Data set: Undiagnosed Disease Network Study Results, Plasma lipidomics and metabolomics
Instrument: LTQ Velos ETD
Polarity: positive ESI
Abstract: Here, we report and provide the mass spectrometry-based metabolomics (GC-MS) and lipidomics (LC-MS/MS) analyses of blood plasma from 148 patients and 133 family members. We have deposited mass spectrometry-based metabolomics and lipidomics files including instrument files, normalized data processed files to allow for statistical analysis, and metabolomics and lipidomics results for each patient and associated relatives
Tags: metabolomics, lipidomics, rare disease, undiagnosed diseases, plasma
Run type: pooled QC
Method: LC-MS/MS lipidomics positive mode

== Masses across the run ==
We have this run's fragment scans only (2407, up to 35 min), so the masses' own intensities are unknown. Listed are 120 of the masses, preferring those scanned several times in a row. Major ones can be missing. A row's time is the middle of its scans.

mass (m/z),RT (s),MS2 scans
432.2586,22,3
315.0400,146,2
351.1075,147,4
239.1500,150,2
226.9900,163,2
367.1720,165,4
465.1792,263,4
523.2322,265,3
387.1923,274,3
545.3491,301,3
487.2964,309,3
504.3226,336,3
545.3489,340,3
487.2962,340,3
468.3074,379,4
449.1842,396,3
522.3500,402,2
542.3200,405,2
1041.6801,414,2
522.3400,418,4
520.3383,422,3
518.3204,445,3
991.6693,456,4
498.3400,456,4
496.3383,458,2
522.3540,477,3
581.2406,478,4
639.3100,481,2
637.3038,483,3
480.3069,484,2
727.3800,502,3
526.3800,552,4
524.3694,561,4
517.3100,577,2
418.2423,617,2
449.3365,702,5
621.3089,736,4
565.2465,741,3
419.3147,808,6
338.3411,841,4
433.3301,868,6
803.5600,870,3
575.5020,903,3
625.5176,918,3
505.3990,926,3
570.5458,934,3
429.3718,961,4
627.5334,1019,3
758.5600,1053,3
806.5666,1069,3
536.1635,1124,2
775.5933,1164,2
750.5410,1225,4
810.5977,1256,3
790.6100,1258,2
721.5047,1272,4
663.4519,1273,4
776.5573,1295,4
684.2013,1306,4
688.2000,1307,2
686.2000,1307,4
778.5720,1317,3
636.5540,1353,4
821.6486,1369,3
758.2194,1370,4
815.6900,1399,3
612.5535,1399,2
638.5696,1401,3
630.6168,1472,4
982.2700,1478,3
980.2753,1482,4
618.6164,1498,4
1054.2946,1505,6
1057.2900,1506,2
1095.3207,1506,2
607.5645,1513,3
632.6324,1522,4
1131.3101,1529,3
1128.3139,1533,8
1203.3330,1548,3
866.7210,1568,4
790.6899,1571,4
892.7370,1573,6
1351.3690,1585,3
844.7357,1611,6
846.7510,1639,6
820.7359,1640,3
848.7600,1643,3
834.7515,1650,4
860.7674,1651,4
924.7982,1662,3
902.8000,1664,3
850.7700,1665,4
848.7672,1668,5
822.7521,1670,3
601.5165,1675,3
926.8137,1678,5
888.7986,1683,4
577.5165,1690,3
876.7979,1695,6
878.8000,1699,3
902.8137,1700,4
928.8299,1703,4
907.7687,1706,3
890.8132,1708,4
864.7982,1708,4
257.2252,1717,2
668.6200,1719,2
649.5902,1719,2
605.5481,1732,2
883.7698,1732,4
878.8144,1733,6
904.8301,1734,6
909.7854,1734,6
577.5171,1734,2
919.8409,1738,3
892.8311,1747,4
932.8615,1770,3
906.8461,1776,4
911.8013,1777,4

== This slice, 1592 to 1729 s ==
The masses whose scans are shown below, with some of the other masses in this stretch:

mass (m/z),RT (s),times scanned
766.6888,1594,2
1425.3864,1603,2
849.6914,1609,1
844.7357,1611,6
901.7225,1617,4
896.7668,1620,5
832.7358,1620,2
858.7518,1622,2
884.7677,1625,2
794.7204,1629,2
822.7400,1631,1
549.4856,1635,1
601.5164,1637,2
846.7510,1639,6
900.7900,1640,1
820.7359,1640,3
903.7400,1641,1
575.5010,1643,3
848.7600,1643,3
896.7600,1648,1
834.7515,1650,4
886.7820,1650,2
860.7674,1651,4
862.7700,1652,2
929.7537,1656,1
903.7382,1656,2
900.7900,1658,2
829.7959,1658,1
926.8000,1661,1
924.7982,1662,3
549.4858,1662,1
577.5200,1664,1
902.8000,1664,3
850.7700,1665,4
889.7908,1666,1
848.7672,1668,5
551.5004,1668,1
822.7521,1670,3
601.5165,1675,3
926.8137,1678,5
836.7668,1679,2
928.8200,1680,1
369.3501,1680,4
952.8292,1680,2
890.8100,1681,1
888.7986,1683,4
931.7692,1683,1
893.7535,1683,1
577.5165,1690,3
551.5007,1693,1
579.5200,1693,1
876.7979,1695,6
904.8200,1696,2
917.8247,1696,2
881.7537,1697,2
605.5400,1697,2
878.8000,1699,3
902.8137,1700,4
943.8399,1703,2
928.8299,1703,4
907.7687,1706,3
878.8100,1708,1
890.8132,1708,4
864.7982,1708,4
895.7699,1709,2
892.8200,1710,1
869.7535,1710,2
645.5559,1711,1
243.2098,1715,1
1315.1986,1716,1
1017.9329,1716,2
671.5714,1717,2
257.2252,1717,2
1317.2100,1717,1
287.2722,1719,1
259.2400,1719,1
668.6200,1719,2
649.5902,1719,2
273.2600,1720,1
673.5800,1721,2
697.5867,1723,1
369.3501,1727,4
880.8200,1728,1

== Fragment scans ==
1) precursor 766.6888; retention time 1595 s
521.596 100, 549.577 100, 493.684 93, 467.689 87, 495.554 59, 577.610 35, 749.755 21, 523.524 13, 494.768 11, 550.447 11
Composition C47H92NO6+; not identified further. A better scan would help confirm this.

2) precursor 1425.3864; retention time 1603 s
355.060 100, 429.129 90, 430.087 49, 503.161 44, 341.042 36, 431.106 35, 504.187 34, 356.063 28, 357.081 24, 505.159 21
Likely siloxane background ion. A better scan would help confirm this.

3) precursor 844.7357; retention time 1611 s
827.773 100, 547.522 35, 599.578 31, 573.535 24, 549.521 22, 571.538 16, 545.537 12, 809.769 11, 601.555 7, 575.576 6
Best ion formula, uncertain: C53H98NO6+.

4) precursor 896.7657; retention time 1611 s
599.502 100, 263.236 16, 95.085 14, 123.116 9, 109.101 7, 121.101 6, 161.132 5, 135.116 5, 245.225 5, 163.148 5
Lipid: TG 54:6 (C57H98O6, [M+NH4]+).
Peaks:
  95.085 C7H11+
  109.101 C8H13+
  121.101 C9H13+
  123.116 C9H15+
  135.116 C10H15+
  161.132 C12H17+
  163.148 C12H19+
  245.225 C18H29+
  263.236 C18H31O+
  599.502 C39H67O4+

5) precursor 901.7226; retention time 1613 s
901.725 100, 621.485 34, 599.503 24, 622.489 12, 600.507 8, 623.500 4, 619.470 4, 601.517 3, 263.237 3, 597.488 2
Comes out with scan 4, and together they fit one molecule, C57H98O6, as [M+NH4]+ there and [M+Na]+ here. That would make the ion C57H98NaO6+.
Peaks:
  263.237 C18H31O+
  597.488 C39H65O4+
  599.503 C39H67O4+
  901.725 C57H98NaO6+ precursor

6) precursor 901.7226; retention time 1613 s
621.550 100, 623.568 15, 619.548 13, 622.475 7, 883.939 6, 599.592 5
Comes out with scan 4, and the two masses fit one molecule, C57H98O6, as [M+NH4]+ there and [M+Na]+ here. So this ion is probably C57H98NaO6+.

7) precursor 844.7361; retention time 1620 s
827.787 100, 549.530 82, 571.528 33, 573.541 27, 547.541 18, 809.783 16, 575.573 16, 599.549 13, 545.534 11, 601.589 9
Composition C53H98NO6+; not identified further. A better scan would help confirm this.

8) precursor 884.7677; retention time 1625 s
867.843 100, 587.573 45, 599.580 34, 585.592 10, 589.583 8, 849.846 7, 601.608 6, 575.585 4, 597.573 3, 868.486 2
Best ion formula, uncertain: C56H102NO6+. Some main peaks are unassigned, so the spectrum may be mixed.

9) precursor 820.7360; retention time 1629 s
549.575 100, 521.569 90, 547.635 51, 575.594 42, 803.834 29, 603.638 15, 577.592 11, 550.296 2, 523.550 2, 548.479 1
Composition C51H98NO6+; not identified further. A better scan would help confirm this.

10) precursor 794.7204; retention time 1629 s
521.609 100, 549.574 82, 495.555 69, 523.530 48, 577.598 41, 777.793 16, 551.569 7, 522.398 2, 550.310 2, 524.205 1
Best ion formula, uncertain: C49H96NO6+. A better scan would help confirm this.

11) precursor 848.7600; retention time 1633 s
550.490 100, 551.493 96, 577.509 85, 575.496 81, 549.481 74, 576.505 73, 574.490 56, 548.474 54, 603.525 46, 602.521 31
Composition C53H100NO6+; not identified further. What was isolated is the M+2 isotope of that ion.

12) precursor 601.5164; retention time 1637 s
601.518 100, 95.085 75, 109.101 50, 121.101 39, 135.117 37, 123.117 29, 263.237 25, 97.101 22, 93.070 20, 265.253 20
C39H69O4+; most likely C39H70O5 as [M+H-H2O]+. No structure assigned.
Peaks:
  93.070 C7H9+
  95.085 C7H11+
  97.101 C7H13+
  109.101 C8H13+
  121.101 C9H13+
  123.117 C9H15+
  135.117 C10H15+
  263.237 C18H31O+
  265.253 C18H33O+
  601.518 C39H69O4+ precursor

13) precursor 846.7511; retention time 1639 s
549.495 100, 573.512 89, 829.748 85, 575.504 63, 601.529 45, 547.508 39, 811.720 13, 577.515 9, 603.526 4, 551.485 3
Best ion formula, uncertain: C53H100NO6+.
Peaks:
  547.508 C36H67O3+
  573.512 C37H67NO3+•
  575.504 C37H67O4+
  829.748 C53H99NO5+•

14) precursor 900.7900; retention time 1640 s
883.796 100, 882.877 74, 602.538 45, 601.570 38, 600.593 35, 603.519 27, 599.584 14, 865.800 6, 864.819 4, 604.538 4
Best ion formula, uncertain: C57H104NO6+. What was isolated is the M+2 isotope of that ion.

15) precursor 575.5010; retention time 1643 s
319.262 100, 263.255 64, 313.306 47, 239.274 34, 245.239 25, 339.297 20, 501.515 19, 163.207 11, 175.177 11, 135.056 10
Best ion formula, uncertain: C37H67O4+.

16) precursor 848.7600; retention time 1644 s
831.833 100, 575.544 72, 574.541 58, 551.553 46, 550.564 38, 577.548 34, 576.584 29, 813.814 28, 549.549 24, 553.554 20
Best ion formula, uncertain: C53H100NO6+. What was isolated is the M+2 isotope of that ion.

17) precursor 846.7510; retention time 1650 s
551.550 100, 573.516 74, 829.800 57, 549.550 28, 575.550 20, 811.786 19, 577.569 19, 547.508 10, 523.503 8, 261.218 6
Composition C53H100NO6+; not identified further. A better scan would help confirm this.

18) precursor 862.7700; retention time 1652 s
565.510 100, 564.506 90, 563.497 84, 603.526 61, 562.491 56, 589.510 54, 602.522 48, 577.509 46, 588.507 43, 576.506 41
No formula scored well. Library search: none.

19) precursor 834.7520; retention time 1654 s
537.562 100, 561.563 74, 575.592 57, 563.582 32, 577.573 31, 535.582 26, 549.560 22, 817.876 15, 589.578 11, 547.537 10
Best ion formula, uncertain: C52H100NO6+.

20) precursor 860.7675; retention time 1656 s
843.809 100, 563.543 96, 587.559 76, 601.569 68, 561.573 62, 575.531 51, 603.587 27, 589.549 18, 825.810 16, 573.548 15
Composition C54H102NO6+; not identified further. A better scan would help confirm this.

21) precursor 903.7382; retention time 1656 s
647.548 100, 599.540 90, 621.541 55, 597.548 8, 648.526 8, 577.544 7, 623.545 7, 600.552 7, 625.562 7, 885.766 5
Composition C57H100NaO6+; not identified further. Likely class: Glycerolipids. A better scan would help confirm this.
Peaks:
  599.540 C40H71O3+

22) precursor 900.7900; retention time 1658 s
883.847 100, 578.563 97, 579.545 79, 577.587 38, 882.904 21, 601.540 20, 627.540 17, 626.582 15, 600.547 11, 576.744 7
Best ion formula, uncertain: C57H104NO6+. What was isolated is the M+2 isotope of that ion.

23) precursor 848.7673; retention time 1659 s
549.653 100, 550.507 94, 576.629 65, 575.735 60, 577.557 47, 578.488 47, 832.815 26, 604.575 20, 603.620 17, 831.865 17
Best ion formula, uncertain: C53H102NO6+.

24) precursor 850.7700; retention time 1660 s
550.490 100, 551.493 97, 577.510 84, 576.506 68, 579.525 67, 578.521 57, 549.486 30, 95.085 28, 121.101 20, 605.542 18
Best ion formula, uncertain: C53H102NO6+. What was isolated is the M+2 isotope of that ion.

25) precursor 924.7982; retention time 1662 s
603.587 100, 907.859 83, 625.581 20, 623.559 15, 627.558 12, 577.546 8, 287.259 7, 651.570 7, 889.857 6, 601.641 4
Best ion formula, uncertain: C59H106NO6+.
Peaks:
  603.587 C44H75+
  623.559 C39H75O5+
  625.581 C42H75NO2+•
  627.558 C41H73NO3+•
  651.570 C44H75O3+

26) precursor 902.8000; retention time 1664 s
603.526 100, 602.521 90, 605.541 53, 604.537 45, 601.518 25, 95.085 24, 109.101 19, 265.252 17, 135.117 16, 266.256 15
Fragments with one fitting formula: 135.117 C10H15+, 109.101 C8H13+, 95.085 C7H11+. No formula scored well. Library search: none.

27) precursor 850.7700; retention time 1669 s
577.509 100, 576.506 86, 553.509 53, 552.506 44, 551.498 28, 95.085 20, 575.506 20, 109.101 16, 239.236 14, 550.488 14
Best ion formula, uncertain: C53H102NO6+. What was isolated is the M+2 isotope of that ion.

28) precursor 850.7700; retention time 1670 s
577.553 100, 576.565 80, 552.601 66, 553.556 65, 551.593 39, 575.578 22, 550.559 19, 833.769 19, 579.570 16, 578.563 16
Best ion formula, uncertain: C53H102NO6+. What was isolated is the M+2 isotope of that ion.

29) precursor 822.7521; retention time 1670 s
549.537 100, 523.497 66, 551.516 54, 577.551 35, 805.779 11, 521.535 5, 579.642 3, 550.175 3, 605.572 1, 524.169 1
Best ion formula, uncertain: C51H100NO6+.

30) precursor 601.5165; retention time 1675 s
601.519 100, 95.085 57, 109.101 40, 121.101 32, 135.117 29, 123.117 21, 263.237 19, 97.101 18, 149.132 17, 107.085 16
C39H69O4+; most likely C39H70O5 as [M+H-H2O]+. No structure assigned.
Peaks:
  95.085 C7H11+
  97.101 C7H13+
  107.085 C8H11+
  109.101 C8H13+
  121.101 C9H13+
  123.117 C9H15+
  135.117 C10H15+
  149.132 C11H17+
  263.237 C18H31O+
  601.519 C39H69O4+ precursor

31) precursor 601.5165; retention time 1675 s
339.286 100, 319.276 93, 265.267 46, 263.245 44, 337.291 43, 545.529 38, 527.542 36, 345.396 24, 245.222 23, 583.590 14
Best ion formula, uncertain: C39H69O4+.

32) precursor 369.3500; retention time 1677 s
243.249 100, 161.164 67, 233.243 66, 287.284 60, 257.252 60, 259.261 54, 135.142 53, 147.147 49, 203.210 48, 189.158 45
Best ion formula, uncertain: C27H45+. A better scan would help confirm this. Some main peaks are unassigned, so the spectrum may be mixed.

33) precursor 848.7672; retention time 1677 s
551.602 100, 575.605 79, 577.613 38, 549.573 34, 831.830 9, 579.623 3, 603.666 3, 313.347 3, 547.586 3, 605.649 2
Best ion formula, uncertain: C53H102NO6+. A better scan would help confirm this.

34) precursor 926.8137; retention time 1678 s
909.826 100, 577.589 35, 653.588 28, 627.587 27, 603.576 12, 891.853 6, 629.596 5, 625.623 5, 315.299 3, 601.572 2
Best ion formula, uncertain: C59H108NO6+. A better scan would help confirm this.

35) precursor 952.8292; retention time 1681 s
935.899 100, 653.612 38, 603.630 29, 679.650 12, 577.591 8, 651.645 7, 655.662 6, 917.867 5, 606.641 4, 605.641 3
Composition C61H110NO6+; not identified further. A better scan would help confirm this. Some main peaks are unassigned, so the spectrum may be mixed.

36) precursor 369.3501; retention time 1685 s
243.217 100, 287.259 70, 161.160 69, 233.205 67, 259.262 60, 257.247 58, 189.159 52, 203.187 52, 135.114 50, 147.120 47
Best ion formula, uncertain: C27H45+. A better scan would help confirm this. Some main peaks are unassigned, so the spectrum may be mixed.

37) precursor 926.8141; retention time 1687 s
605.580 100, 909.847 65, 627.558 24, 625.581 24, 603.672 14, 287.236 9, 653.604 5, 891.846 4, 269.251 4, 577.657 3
Composition C59H108NO6+; not identified further. A better scan would help confirm this.

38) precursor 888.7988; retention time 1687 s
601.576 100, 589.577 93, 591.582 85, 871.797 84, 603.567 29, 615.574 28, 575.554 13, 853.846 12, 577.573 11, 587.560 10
Composition C56H106NO6+; not identified further. A better scan would help confirm this.
Peaks:
  587.560 C36H75O5+
  601.576 C37H77O5+
  603.567 C40H75O3+
  871.797 C56H105NO5+•

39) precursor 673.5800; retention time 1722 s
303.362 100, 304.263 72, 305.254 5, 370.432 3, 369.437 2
Best ion formula, uncertain: C45H76NaO2+. What was isolated is the M+2 isotope of that ion.

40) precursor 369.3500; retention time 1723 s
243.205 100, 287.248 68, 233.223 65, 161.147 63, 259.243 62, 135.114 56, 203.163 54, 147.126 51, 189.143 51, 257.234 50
Best ion formula, uncertain: C27H45+. A better scan would help confirm this. Some main peaks are unassigned, so the spectrum may be mixed.

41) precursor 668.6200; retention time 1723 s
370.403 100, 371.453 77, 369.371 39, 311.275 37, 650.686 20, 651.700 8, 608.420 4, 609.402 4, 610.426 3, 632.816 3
Best ion formula, uncertain: C41H82NO5+. A better scan would help confirm this.
Peaks:
  369.371 C24H49O2+
  370.403 C24H52NO+

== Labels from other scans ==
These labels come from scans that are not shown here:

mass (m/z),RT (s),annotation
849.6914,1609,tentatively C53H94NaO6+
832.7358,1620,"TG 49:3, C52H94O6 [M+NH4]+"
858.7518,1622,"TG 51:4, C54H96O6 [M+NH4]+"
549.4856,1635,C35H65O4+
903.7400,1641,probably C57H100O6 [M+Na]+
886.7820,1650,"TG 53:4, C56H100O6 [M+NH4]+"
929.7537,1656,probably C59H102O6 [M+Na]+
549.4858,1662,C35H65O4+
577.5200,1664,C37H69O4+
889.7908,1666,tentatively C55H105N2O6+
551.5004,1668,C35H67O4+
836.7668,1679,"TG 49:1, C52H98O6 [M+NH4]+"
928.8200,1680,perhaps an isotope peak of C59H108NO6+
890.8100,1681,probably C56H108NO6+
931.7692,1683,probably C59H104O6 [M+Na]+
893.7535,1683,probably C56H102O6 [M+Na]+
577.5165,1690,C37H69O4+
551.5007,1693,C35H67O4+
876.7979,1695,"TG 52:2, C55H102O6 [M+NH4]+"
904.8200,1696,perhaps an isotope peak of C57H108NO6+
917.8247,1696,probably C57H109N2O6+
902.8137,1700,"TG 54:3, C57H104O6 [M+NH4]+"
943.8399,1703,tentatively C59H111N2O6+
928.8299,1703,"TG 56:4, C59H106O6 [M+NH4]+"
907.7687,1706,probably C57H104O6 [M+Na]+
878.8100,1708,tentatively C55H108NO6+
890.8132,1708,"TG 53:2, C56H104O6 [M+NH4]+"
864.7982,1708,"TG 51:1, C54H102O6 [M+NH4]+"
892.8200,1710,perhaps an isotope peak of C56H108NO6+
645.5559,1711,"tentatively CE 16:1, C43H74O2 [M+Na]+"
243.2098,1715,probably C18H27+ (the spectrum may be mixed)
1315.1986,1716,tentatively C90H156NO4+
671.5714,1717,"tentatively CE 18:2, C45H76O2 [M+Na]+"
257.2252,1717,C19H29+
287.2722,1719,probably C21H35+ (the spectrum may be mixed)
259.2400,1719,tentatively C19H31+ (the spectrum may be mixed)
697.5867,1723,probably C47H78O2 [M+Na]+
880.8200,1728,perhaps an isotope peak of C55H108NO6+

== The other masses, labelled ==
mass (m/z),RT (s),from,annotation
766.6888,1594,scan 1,probably C47H92NO6+
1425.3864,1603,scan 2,probably a siloxane background ion
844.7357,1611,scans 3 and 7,tentatively C53H98NO6+
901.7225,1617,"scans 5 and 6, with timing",probably [M+Na]+ of the molecule that gives 896.7668 (TG 54:6)
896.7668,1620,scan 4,"TG 54:6, C57H98O6 [M+NH4]+"
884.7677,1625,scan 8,tentatively C56H102NO6+ (the spectrum may be mixed)
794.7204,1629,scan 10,tentatively C49H96NO6+
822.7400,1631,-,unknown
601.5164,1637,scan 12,probably C39H70O5 [M+H-H2O]+
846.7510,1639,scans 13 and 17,tentatively C53H100NO6+
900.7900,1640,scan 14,perhaps an isotope peak of C57H104NO6+
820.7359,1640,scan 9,probably C51H98NO6+
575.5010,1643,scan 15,tentatively C37H67O4+
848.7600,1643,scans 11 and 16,perhaps an isotope peak of C53H100NO6+
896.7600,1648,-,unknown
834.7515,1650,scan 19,tentatively C52H100NO6+
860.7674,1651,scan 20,probably C54H102NO6+
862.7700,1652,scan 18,unknown
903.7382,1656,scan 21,probably C57H100NaO6+
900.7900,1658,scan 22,perhaps an isotope peak of C57H104NO6+
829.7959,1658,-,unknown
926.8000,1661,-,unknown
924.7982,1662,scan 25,tentatively C59H106NO6+
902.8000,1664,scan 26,unknown
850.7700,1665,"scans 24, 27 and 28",perhaps an isotope peak of C53H102NO6+
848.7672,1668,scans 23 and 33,tentatively C53H102NO6+
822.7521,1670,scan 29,tentatively C51H100NO6+
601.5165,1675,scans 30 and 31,probably C39H70O5 [M+H-H2O]+
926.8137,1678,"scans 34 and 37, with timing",probably [M+NH4]+ of the molecule that gives 931.7692 (C59H104O6)
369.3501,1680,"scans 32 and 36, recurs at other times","tentatively C27H45+ (the spectrum may be mixed) (perhaps background, or a peak's tail)"
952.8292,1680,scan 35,probably C61H110NO6+ (the spectrum may be mixed)
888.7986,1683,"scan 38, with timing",probably [M+NH4]+ of the molecule that gives 893.7535 (C56H102O6)
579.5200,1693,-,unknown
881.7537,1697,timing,probably [M+Na]+ of the molecule that gives 876.7979 (TG 52:2)
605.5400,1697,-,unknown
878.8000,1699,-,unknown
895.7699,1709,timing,probably [M+Na]+ of the molecule that gives 890.8132 (TG 53:2)
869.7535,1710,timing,probably [M+Na]+ of the molecule that gives 864.7982 (TG 51:1)
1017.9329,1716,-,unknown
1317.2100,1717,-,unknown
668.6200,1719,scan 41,tentatively C41H82NO5+
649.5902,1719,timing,probably [M+H]+ of the molecule that gives 671.5714 (tentatively CE 18:2)
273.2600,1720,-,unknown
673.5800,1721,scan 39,perhaps an isotope peak of C45H76NaO2+
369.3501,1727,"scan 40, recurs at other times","tentatively C27H45+ (the spectrum may be mixed) (perhaps background, or a peak's tail)"

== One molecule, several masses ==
- At 1620 s, 2 masses probably come from one molecule, TG 54:6 (C57H98O6): 896.7668 [M+NH4]+ and 901.7225 [M+Na]+.
- At 1683 s, 2 masses probably come from one molecule, C59H104O6: 931.7692 [M+Na]+ and 926.8137 [M+NH4]+.
- At 1683 s, 2 masses probably come from one molecule, C56H102O6: 893.7535 [M+Na]+ and 888.7986 [M+NH4]+.
- At 1695 s, 2 masses probably come from one molecule, TG 52:2 (C55H102O6): 876.7979 [M+NH4]+ and 881.7537 [M+Na]+.
- At 1708 s, 2 masses probably come from one molecule, TG 53:2 (C56H104O6): 890.8132 [M+NH4]+ and 895.7699 [M+Na]+.
- At 1708 s, 2 masses probably come from one molecule, TG 51:1 (C54H102O6): 864.7982 [M+NH4]+ and 869.7535 [M+Na]+.
- At 1717 s, 2 masses probably come from one molecule, tentatively CE 18:2 (C45H76O2): 671.5714 [M+Na]+ and 649.5902 [M+H]+.